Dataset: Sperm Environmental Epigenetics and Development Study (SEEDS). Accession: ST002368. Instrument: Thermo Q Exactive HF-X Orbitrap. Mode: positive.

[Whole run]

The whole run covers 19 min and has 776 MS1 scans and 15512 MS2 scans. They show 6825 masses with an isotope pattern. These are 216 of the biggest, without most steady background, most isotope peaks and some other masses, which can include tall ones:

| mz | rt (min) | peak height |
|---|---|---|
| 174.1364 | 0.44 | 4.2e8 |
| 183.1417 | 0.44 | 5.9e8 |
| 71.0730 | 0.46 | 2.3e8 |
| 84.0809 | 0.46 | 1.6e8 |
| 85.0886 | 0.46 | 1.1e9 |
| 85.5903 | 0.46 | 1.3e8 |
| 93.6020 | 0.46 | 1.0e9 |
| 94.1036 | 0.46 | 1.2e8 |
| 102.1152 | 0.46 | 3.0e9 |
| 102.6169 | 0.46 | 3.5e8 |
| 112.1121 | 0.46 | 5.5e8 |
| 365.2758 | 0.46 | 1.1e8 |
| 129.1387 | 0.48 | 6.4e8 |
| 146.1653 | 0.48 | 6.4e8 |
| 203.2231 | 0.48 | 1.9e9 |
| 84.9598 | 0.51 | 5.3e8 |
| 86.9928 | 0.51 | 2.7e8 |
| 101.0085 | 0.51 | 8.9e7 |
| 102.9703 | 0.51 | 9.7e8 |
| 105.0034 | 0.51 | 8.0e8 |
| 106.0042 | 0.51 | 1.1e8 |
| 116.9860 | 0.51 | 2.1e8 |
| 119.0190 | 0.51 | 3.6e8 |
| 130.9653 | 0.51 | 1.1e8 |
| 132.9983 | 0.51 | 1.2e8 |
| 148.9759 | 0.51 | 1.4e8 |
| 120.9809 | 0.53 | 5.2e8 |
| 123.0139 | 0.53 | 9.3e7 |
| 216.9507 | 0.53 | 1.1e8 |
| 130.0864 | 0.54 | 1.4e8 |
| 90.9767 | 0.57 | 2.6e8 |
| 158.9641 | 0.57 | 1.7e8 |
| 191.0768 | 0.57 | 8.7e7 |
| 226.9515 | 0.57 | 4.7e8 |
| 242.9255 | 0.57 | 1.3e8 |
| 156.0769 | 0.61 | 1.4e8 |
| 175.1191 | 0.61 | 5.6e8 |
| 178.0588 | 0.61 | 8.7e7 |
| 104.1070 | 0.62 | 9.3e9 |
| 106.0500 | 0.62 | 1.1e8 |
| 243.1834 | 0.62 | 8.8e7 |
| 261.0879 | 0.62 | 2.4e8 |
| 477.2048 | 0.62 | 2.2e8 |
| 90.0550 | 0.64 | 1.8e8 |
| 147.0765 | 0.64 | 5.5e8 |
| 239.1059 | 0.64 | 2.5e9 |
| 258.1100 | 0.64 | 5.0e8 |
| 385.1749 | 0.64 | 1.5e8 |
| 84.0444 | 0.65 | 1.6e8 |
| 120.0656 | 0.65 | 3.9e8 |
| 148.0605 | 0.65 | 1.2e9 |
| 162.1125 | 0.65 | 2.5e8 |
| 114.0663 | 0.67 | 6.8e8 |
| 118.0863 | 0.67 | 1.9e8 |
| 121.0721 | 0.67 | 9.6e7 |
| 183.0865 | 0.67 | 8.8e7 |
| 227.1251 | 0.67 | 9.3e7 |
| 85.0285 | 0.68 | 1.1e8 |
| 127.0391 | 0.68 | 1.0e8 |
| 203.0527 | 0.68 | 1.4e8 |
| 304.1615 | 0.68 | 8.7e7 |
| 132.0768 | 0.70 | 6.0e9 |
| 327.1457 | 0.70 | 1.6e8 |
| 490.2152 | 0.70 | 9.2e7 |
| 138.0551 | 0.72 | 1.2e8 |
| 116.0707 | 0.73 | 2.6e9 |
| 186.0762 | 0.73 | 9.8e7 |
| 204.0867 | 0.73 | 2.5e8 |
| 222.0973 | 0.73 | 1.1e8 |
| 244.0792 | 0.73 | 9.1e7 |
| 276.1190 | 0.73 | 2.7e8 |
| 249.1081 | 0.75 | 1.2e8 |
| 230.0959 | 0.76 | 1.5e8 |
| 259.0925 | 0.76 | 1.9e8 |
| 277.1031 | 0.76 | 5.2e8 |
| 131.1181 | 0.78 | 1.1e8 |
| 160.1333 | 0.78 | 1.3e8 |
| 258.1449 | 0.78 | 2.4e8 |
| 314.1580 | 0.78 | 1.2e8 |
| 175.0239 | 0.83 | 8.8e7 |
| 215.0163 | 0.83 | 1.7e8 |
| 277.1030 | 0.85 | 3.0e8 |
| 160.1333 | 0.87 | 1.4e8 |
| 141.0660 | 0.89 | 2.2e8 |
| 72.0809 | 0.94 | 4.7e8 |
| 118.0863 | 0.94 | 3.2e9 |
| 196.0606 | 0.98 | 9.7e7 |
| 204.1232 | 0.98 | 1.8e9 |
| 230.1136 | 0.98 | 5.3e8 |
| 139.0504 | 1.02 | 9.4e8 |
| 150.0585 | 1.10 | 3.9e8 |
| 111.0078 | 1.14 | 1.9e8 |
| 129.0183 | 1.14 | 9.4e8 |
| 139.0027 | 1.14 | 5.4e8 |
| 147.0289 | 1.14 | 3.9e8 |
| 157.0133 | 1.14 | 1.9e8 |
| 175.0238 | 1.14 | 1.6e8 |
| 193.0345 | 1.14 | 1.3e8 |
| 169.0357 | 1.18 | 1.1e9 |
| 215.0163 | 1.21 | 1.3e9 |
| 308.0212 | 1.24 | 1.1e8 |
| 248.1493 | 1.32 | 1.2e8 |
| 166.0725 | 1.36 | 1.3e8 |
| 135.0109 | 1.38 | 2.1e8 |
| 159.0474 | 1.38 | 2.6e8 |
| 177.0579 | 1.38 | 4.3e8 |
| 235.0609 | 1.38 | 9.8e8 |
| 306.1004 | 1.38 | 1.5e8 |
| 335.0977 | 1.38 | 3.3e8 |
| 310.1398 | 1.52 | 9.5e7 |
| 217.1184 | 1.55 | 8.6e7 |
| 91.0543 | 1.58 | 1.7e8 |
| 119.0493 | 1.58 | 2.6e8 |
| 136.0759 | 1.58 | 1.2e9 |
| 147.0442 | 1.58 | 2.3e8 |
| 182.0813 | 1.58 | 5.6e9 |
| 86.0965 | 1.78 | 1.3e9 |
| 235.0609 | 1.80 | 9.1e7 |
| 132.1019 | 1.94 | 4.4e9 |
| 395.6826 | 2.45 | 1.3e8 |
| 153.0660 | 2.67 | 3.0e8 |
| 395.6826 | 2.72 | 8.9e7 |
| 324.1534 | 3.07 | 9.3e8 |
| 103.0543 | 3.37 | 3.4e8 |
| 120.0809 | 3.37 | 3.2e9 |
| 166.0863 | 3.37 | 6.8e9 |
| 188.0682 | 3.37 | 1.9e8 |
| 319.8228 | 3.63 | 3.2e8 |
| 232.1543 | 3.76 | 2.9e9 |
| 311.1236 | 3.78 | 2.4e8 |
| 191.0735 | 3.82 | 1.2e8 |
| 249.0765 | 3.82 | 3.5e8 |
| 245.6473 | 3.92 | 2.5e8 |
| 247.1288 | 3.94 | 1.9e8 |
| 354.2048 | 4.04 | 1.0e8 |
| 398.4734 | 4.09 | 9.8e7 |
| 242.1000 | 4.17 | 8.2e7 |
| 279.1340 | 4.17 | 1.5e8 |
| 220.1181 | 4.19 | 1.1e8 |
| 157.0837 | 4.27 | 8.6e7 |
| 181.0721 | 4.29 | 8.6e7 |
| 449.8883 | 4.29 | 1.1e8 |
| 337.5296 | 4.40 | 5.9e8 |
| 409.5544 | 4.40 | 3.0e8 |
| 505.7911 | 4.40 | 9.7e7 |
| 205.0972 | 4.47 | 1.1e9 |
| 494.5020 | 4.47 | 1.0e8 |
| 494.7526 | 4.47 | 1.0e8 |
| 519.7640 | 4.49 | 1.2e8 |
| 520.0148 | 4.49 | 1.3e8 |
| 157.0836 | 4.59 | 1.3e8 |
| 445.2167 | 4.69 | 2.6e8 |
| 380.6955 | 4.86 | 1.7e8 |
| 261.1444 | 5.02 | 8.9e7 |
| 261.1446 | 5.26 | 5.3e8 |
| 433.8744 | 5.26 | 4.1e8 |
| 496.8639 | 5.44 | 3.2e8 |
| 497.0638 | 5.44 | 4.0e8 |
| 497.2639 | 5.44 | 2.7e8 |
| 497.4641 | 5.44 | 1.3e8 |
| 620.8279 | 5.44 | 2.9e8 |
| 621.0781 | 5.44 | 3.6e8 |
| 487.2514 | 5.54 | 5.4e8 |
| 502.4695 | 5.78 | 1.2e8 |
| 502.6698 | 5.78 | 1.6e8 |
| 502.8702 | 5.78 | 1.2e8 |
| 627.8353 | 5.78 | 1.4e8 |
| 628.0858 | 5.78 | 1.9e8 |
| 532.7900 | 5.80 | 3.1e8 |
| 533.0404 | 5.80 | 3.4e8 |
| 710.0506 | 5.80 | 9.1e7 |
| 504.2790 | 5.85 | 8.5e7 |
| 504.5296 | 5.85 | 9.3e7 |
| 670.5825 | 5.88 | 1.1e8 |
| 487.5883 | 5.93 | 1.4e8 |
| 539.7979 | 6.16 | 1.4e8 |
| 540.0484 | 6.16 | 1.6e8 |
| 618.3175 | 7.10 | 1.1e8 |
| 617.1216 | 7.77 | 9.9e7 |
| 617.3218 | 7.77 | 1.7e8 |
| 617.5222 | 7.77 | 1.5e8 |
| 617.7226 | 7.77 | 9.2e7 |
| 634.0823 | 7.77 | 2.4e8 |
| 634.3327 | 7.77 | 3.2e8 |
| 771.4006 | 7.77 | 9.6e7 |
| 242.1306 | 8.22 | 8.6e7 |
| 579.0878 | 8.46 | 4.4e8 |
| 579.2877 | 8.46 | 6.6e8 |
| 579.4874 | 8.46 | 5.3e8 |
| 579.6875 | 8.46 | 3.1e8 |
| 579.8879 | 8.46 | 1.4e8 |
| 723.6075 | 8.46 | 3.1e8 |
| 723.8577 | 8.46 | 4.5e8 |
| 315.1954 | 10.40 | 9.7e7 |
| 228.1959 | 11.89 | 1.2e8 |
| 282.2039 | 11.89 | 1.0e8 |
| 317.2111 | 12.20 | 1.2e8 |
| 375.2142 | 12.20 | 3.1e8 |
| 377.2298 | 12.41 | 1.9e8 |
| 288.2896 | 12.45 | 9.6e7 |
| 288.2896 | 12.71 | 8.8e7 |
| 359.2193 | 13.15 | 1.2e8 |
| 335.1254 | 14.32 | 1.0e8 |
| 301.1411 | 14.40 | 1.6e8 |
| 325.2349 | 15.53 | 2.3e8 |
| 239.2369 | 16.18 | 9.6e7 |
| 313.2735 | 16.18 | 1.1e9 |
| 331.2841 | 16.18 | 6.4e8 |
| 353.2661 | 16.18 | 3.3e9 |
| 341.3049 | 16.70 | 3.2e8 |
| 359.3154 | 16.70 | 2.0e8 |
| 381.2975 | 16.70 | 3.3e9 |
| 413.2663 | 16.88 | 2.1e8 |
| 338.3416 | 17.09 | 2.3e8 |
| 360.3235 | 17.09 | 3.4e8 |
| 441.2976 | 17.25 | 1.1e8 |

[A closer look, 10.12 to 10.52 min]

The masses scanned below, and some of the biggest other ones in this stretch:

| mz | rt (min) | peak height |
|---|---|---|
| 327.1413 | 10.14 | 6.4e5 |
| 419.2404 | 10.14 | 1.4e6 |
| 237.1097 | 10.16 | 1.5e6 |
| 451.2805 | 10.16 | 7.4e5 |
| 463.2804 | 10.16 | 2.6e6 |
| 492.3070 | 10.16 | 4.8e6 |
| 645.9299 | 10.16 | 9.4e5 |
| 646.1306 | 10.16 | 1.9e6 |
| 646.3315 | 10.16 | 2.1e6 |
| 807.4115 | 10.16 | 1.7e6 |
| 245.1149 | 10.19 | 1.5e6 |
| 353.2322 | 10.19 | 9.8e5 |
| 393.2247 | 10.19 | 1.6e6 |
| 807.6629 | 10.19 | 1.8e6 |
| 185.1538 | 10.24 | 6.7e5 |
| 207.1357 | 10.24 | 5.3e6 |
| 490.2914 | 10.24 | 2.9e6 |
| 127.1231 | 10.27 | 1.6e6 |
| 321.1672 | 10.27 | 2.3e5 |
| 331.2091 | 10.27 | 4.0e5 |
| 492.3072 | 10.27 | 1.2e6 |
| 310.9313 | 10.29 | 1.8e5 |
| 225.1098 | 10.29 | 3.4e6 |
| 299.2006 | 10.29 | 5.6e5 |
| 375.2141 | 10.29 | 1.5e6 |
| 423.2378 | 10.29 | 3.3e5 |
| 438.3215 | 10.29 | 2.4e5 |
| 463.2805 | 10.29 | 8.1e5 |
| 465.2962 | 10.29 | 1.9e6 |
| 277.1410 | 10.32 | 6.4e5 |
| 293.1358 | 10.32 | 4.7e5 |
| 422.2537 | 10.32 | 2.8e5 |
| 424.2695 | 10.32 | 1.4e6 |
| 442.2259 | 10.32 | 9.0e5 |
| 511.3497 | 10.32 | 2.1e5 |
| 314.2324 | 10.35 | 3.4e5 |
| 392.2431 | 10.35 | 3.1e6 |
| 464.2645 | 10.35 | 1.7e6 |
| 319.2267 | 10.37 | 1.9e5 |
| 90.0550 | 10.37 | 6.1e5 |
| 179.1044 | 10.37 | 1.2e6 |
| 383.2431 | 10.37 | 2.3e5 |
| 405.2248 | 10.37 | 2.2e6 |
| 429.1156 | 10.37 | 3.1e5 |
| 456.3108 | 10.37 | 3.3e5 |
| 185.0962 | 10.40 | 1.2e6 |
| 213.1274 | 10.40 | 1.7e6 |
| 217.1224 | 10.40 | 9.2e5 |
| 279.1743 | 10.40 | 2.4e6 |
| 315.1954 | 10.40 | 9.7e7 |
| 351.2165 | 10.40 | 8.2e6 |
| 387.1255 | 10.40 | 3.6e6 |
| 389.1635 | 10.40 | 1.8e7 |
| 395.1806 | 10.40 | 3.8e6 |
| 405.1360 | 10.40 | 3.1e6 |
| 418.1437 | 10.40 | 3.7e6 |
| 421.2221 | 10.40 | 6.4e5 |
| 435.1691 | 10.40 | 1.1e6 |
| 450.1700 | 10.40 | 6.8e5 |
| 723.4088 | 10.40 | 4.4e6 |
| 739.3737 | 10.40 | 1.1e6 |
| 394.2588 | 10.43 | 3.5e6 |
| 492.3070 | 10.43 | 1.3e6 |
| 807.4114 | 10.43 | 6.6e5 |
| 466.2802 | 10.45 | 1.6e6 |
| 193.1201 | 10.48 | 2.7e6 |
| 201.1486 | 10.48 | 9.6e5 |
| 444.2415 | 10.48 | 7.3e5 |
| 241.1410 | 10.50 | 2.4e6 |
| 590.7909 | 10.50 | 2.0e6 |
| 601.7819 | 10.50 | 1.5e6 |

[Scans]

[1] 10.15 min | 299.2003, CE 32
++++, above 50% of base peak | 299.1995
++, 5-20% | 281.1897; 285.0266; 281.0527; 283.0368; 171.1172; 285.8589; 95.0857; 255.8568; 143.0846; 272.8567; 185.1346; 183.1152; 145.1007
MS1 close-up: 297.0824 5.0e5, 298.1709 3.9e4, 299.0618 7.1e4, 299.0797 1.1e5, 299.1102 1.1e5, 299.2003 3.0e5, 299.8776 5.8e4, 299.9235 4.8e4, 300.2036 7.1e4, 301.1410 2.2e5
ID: Mass differences fit H2O to 281.1897. Ion formula C20H27O2+; adduct and structure open. This scan alone may not settle the call. The spectrum may be mixed.

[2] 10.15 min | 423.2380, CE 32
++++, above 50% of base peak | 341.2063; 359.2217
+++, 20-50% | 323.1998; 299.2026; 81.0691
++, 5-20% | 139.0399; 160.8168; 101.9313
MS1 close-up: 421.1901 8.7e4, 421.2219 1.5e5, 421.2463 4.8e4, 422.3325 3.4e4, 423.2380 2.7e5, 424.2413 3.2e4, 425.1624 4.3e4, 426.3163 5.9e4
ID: Mass differences fit CH2O2 + H2O to 359.2217. Best ion formula, uncertain: C23H35O7+. This scan alone may not settle the call.

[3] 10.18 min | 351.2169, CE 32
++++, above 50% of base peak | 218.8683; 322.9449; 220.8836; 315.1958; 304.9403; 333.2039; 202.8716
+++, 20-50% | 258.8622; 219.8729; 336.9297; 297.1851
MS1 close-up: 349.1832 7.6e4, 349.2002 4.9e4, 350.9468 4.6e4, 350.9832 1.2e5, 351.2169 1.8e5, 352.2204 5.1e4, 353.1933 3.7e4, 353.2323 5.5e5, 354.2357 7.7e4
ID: Mass differences fit 2 H2O to 315.1958, 3 H2O to 297.1851. Fragments: 315.1958 C20H27O3+, 297.1851 C20H25O2+. Best ion formula, uncertain: C20H31O5+. Much of the strong signal is not assigned to this ion.

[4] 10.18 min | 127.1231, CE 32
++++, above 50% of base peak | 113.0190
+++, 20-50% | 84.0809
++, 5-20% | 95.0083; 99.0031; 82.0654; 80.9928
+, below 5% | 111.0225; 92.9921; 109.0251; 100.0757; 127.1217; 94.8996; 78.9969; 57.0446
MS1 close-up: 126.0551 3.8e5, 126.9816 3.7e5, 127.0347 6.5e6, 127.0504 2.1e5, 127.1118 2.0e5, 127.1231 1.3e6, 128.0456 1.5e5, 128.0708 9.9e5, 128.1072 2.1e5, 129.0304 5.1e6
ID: Best ion formula, uncertain: C7H15N2+. This spectrum alone may not be enough to confirm it. Much of the strong signal is not assigned to this ion. The spectrum may be mixed.

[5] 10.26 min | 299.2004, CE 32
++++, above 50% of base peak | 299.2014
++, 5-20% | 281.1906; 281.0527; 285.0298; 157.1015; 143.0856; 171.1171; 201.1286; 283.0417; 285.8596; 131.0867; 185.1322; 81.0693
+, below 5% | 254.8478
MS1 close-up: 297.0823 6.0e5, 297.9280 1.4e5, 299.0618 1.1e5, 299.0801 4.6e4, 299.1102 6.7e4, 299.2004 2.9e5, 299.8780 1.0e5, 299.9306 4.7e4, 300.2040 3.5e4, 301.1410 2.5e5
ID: Mass differences fit H2O to 281.1906. Ion formula C20H27O2+; adduct and structure open. Possibly formed in the source. The spectrum may be mixed.

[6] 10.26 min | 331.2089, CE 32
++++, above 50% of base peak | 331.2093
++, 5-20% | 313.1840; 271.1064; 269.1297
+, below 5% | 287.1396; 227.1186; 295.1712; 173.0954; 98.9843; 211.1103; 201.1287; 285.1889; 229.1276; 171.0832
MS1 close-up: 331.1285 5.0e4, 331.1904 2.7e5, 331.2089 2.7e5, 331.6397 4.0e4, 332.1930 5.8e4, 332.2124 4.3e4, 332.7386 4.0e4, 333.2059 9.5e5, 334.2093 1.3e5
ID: Best ion formula, uncertain: C21H29O3+. What was isolated is the M+2 isotope of that ion. The spectrum may be mixed.

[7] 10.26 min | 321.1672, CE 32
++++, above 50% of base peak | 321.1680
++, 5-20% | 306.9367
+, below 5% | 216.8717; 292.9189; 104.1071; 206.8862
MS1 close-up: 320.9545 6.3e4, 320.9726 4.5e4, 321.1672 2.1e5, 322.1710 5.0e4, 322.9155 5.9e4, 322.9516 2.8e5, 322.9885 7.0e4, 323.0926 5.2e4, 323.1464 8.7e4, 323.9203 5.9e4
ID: Best ion formula, uncertain: C16H26NaO5+. This scan alone may not settle the call.

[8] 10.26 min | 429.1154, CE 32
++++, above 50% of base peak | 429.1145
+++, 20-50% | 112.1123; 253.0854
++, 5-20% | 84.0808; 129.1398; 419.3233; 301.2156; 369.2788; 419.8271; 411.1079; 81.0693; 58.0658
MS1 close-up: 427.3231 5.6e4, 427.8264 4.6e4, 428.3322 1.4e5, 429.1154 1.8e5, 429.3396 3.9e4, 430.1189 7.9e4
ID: Low-mass fragments fit 112.1123 C7H14N+, 84.0808 C5H10N+. Possible markers: 84.0808 (lysine or pipecolate immonium). Tentative formulas, best first: C17H21N2O11+ 0.11.

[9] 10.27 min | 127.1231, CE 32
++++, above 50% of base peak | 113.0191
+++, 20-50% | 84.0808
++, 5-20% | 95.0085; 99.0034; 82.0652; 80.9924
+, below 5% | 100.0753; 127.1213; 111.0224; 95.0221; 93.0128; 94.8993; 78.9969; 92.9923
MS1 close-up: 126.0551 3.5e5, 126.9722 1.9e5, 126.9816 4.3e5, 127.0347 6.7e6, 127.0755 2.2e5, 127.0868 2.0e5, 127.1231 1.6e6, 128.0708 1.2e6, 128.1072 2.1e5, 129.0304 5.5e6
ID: Low-mass fragments fit 84.0808 C5H10N+, 82.0652 C5H8N+. Possible markers: 84.0808 (lysine or pipecolate immonium). The spectrum may be mixed.

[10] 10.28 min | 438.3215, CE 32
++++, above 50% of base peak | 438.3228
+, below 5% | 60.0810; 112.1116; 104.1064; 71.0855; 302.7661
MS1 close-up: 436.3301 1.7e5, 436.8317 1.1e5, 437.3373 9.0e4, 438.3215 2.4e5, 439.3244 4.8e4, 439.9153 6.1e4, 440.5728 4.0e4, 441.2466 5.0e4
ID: Fragments: 112.1116 C7H14N+, 104.1064 C5H14NO+, 71.0855 C5H11+, 60.0810 C3H10N+. Best ion formula, uncertain: C25H44NO5+.

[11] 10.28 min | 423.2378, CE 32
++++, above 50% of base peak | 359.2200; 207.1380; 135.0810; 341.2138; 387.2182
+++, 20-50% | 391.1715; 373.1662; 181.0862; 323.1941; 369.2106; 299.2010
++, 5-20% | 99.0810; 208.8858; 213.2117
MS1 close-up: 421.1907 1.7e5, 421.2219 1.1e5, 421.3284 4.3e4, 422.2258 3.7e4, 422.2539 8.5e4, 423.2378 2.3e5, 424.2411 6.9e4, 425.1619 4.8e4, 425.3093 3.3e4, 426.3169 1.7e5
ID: Low-mass fragments fit 135.0810 C9H11O+, 99.0810 C6H11O+.

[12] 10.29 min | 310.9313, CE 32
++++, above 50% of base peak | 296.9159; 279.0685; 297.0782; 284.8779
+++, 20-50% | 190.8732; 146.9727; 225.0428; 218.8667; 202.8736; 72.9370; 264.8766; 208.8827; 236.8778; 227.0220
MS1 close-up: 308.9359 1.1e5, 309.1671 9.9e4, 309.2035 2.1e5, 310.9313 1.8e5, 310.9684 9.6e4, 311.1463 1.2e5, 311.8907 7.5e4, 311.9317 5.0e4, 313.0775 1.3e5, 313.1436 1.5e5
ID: Reads as inorganic or metal-containing ion. The spectrum may be mixed.

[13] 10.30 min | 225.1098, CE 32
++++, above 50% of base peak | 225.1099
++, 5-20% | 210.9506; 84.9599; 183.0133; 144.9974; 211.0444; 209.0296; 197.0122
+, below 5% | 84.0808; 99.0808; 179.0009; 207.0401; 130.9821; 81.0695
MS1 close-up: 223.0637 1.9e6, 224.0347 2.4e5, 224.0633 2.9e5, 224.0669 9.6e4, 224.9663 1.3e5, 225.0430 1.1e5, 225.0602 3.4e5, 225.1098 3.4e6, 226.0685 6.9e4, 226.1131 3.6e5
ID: Low-mass fragments fit 99.0808 C6H11O+, 84.0808 C5H10N+, 81.0695 C6H9+. Possible markers: 84.0808 (lysine or pipecolate immonium).

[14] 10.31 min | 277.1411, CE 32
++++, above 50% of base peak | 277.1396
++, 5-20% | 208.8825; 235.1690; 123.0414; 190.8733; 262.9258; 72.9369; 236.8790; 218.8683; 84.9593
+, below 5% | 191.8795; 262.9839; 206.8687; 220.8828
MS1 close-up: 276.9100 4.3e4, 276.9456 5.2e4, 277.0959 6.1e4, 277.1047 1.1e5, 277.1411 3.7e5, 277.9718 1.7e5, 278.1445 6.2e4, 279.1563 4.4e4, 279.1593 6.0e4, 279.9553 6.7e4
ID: Reads as inorganic or metal-containing ion.

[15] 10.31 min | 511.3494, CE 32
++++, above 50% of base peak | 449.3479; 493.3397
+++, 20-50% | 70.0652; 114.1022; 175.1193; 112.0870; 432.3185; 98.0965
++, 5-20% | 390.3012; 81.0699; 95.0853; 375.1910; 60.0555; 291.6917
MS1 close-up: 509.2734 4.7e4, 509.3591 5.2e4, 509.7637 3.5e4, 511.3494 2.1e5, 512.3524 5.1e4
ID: Mass differences fit H2O to 493.3397. Tentative formulas, best first: C26H47N4O6+ 0.71. The first would be C26H46N4O6 as [M+H]+. If C26H47N4O6+: fragment formulas: 493.3397 C26H45N4O5+, 449.3479 C25H45N4O3+, 70.0652 C4H8N+.

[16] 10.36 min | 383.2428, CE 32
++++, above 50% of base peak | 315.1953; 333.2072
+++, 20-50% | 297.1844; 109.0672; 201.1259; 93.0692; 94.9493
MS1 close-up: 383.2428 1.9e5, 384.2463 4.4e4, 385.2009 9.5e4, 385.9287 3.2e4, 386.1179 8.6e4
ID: Fragments: 333.2072 C20H29O4+, 315.1953 C20H27O3+, 297.1844 C20H25O2+. Best ion formula, uncertain: C21H35O6+.

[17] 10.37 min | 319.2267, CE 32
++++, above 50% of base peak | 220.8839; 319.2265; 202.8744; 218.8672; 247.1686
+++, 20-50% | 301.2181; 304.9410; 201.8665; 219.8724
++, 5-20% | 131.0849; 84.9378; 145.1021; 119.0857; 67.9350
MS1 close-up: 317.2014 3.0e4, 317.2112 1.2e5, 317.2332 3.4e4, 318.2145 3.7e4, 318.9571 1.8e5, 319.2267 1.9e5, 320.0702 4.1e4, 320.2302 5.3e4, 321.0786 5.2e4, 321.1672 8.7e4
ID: Ion formula C20H31O3+; adduct and structure open. This scan alone may not settle the call. Much of the strong signal is not assigned to this ion.

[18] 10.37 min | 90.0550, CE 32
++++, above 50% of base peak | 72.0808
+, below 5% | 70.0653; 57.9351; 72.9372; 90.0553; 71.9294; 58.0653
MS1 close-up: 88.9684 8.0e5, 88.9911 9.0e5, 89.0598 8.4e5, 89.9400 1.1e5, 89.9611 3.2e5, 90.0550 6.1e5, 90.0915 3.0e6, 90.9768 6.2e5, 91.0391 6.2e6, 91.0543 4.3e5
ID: Best ion formula, uncertain: C3H8NO2+. Much of the strong signal is not assigned to this ion. The spectrum may be mixed.

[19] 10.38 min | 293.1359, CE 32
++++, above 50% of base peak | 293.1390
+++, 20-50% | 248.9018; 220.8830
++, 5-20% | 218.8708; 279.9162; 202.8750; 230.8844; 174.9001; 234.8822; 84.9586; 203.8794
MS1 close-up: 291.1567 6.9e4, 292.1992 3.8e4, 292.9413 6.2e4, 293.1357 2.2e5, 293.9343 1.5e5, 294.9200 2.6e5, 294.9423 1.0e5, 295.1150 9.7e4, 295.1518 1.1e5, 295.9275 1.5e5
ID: Reads as inorganic or metal-containing ion.

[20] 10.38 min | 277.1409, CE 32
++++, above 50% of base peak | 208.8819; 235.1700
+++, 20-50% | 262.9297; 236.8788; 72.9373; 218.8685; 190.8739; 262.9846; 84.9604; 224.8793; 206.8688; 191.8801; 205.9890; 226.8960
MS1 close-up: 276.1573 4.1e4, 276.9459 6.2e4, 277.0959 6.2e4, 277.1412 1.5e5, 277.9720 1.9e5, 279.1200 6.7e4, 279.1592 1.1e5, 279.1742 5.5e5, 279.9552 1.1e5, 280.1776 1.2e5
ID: Reads as inorganic or metal-containing ion.

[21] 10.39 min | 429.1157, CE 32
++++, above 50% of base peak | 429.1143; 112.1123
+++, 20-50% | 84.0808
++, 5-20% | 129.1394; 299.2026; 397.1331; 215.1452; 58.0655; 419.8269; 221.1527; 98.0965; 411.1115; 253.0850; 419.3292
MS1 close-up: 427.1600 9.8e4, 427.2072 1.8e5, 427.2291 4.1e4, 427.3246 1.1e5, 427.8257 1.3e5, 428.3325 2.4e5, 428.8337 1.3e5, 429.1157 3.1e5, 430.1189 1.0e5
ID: Low-mass fragments fit 112.1123 C7H14N+, 98.0965 C6H12N+, 84.0808 C5H10N+, 58.0655 C3H8N+. Possible markers: 84.0808 (lysine or pipecolate immonium).

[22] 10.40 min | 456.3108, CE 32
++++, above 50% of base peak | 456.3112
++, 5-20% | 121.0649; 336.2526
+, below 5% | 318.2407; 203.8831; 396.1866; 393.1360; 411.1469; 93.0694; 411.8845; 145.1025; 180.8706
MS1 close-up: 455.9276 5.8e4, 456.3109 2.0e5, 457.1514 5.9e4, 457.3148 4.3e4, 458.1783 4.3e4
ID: Tentative formulas, best first: C28H42NO4+ 0.55. The first would be C28H41NO4 as [M+H]+. If C28H42NO4+: assigned product ions: 336.2526 C20H34NO3+, 121.0649 C8H9O+, 93.0694 C7H9+.

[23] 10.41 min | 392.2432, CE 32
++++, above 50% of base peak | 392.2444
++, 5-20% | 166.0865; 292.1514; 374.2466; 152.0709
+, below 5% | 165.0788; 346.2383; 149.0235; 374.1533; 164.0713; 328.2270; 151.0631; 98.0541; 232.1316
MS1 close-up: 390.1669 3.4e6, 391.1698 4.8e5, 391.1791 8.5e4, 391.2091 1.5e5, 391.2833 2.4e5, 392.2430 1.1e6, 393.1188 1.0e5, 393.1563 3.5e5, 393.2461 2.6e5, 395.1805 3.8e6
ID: Assigned product ions: 346.2383 C21H32NO3+, 166.0865 C9H12NO2+, 152.0709 C8H10NO2+. Ion formula C22H34NO5+; adduct and structure open.

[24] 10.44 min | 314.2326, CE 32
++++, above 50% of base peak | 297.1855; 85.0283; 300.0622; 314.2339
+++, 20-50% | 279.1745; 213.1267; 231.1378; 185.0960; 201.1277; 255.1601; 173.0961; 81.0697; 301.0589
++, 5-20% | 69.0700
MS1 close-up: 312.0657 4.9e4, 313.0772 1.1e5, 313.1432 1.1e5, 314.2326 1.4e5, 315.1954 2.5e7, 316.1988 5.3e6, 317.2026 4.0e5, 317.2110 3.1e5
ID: Peaks explained: 255.1601 C14H23O4+, 201.1277 C14H17O+, 85.0283 C4H5O2+. [M+H]+ of CAR 10:1, C17H31NO4 (rule-based lipid annotation).

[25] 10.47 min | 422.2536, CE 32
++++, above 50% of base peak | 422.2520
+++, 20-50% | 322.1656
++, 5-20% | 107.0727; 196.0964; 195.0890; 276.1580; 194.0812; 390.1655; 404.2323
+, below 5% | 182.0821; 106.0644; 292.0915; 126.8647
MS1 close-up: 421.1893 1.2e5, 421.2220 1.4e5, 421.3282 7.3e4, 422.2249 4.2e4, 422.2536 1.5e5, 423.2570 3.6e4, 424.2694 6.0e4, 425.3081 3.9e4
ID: Peaks explained: 322.1656 C17H24NO5+, 196.0964 C10H14NO3+. Best ion formula, uncertain: C23H36NO6+.

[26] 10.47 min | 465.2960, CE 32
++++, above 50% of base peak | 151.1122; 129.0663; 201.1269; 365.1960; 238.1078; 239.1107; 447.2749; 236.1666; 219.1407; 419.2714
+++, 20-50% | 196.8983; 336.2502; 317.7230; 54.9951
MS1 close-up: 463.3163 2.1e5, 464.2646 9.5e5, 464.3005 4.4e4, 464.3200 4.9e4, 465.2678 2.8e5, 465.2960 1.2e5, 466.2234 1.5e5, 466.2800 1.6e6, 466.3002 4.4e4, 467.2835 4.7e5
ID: Best ion formula, uncertain: C25H41N2O6+. This scan alone may not settle the call. The spectrum may be mixed.

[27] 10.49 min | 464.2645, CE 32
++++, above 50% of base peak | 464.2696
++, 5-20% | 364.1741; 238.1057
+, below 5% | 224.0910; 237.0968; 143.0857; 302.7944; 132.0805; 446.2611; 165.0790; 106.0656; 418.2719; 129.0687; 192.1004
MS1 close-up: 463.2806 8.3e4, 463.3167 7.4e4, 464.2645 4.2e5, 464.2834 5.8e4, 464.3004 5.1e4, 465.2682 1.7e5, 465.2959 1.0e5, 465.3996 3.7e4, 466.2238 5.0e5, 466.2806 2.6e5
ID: Low-mass fragments fit 143.0857 C11H11+, 132.0805 C9H10N+, 106.0656 C7H8N+.

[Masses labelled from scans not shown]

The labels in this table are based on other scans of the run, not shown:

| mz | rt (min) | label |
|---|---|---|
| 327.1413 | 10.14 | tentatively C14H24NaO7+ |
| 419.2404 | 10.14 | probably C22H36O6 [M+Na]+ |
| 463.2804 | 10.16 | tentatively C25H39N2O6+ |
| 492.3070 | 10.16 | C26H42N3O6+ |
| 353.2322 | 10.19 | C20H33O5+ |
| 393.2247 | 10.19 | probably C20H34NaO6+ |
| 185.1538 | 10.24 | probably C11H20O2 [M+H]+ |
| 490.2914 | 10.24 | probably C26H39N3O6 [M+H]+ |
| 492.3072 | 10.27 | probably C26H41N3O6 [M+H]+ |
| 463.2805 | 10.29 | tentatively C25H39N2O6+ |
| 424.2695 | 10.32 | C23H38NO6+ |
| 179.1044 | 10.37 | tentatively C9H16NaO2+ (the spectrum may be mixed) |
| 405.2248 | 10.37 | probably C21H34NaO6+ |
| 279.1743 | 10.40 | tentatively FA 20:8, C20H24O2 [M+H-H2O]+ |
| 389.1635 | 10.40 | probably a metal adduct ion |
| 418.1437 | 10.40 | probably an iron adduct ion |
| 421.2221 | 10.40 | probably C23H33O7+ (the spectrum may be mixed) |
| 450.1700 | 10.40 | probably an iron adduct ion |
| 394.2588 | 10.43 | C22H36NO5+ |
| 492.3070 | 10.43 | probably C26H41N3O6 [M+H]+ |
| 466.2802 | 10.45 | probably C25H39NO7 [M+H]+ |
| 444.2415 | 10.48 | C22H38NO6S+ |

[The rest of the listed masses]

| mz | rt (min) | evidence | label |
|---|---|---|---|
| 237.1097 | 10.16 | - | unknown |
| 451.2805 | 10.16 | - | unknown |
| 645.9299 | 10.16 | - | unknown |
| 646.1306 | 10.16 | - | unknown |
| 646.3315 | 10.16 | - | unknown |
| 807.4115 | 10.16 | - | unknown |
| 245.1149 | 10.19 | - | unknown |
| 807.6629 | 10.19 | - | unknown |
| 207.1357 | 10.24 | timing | probably [M+Na]+ of the molecule that gives 185.1538 (C11H20O2) |
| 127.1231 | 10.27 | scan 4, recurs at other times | tentatively C7H15N2+ (the spectrum may be mixed) (perhaps background, or a peak's tail) |
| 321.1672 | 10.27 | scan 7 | tentatively C16H26NaO5+ |
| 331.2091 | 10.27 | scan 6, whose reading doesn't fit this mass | unknown |
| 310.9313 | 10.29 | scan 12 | probably an inorganic or metal-containing ion |
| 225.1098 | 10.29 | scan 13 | unknown |
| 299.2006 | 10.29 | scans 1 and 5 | probably C20H27O2+ (the spectrum may be mixed) |
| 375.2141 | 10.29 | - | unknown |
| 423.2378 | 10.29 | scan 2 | tentatively C23H35O7+ |
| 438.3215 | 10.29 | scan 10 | tentatively C25H44NO5+ |
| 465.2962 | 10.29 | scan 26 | tentatively C25H41N2O6+ (the spectrum may be mixed) |
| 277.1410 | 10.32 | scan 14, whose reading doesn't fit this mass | unknown |
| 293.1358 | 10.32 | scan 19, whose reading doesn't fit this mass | unknown |
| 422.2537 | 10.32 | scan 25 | tentatively C23H36NO6+ |
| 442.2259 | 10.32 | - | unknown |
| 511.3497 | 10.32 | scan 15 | unknown |
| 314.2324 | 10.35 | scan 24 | CAR 10:1, C17H31NO4 [M+H]+ |
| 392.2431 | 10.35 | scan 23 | C22H34NO5+ |
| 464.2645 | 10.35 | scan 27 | unknown |
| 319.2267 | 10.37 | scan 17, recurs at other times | probably C20H31O3+ (the spectrum may be mixed) (perhaps background, or a peak's tail) |
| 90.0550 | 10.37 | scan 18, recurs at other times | tentatively C3H8NO2+ (the spectrum may be mixed) (perhaps background, or a peak's tail) |
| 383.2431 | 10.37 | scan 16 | tentatively C21H35O6+ |
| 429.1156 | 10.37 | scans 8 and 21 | unknown |
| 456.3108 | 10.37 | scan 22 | unknown |
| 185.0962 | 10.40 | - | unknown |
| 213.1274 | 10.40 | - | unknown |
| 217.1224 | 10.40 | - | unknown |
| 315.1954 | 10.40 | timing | probably [M+H-2H2O]+ of the molecule that gives 351.2165 (tentatively C20H30O5) |
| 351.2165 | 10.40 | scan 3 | tentatively C20H31O5+ (the spectrum may be mixed), which with 315.1954, 395.1806 and 723.4088 fits [M+H]+ of C20H30O5 |
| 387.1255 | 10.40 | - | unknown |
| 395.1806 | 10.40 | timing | probably [M+2Na-H]+ of the molecule that gives 351.2165 (tentatively C20H30O5) |
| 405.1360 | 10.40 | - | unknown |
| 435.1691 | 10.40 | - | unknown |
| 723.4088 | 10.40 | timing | probably [2M+Na]+ of the molecule that gives 351.2165 (tentatively C20H30O5) |
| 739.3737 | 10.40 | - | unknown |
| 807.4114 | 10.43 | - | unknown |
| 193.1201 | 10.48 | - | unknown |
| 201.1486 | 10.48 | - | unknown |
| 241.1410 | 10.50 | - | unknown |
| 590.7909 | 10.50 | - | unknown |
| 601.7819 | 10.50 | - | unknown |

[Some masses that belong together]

- At 10.24 min, 2 masses probably come from one molecule, C11H20O2: 185.1538 [M+H]+ and 207.1357 [M+Na]+.
- At 10.40 min, 4 masses probably come from one molecule, C20H30O5: 351.2165 [M+H]+, 315.1954 [M+H-2H2O]+, 395.1806 [M+2Na-H]+ and 723.4088 [2M+Na]+.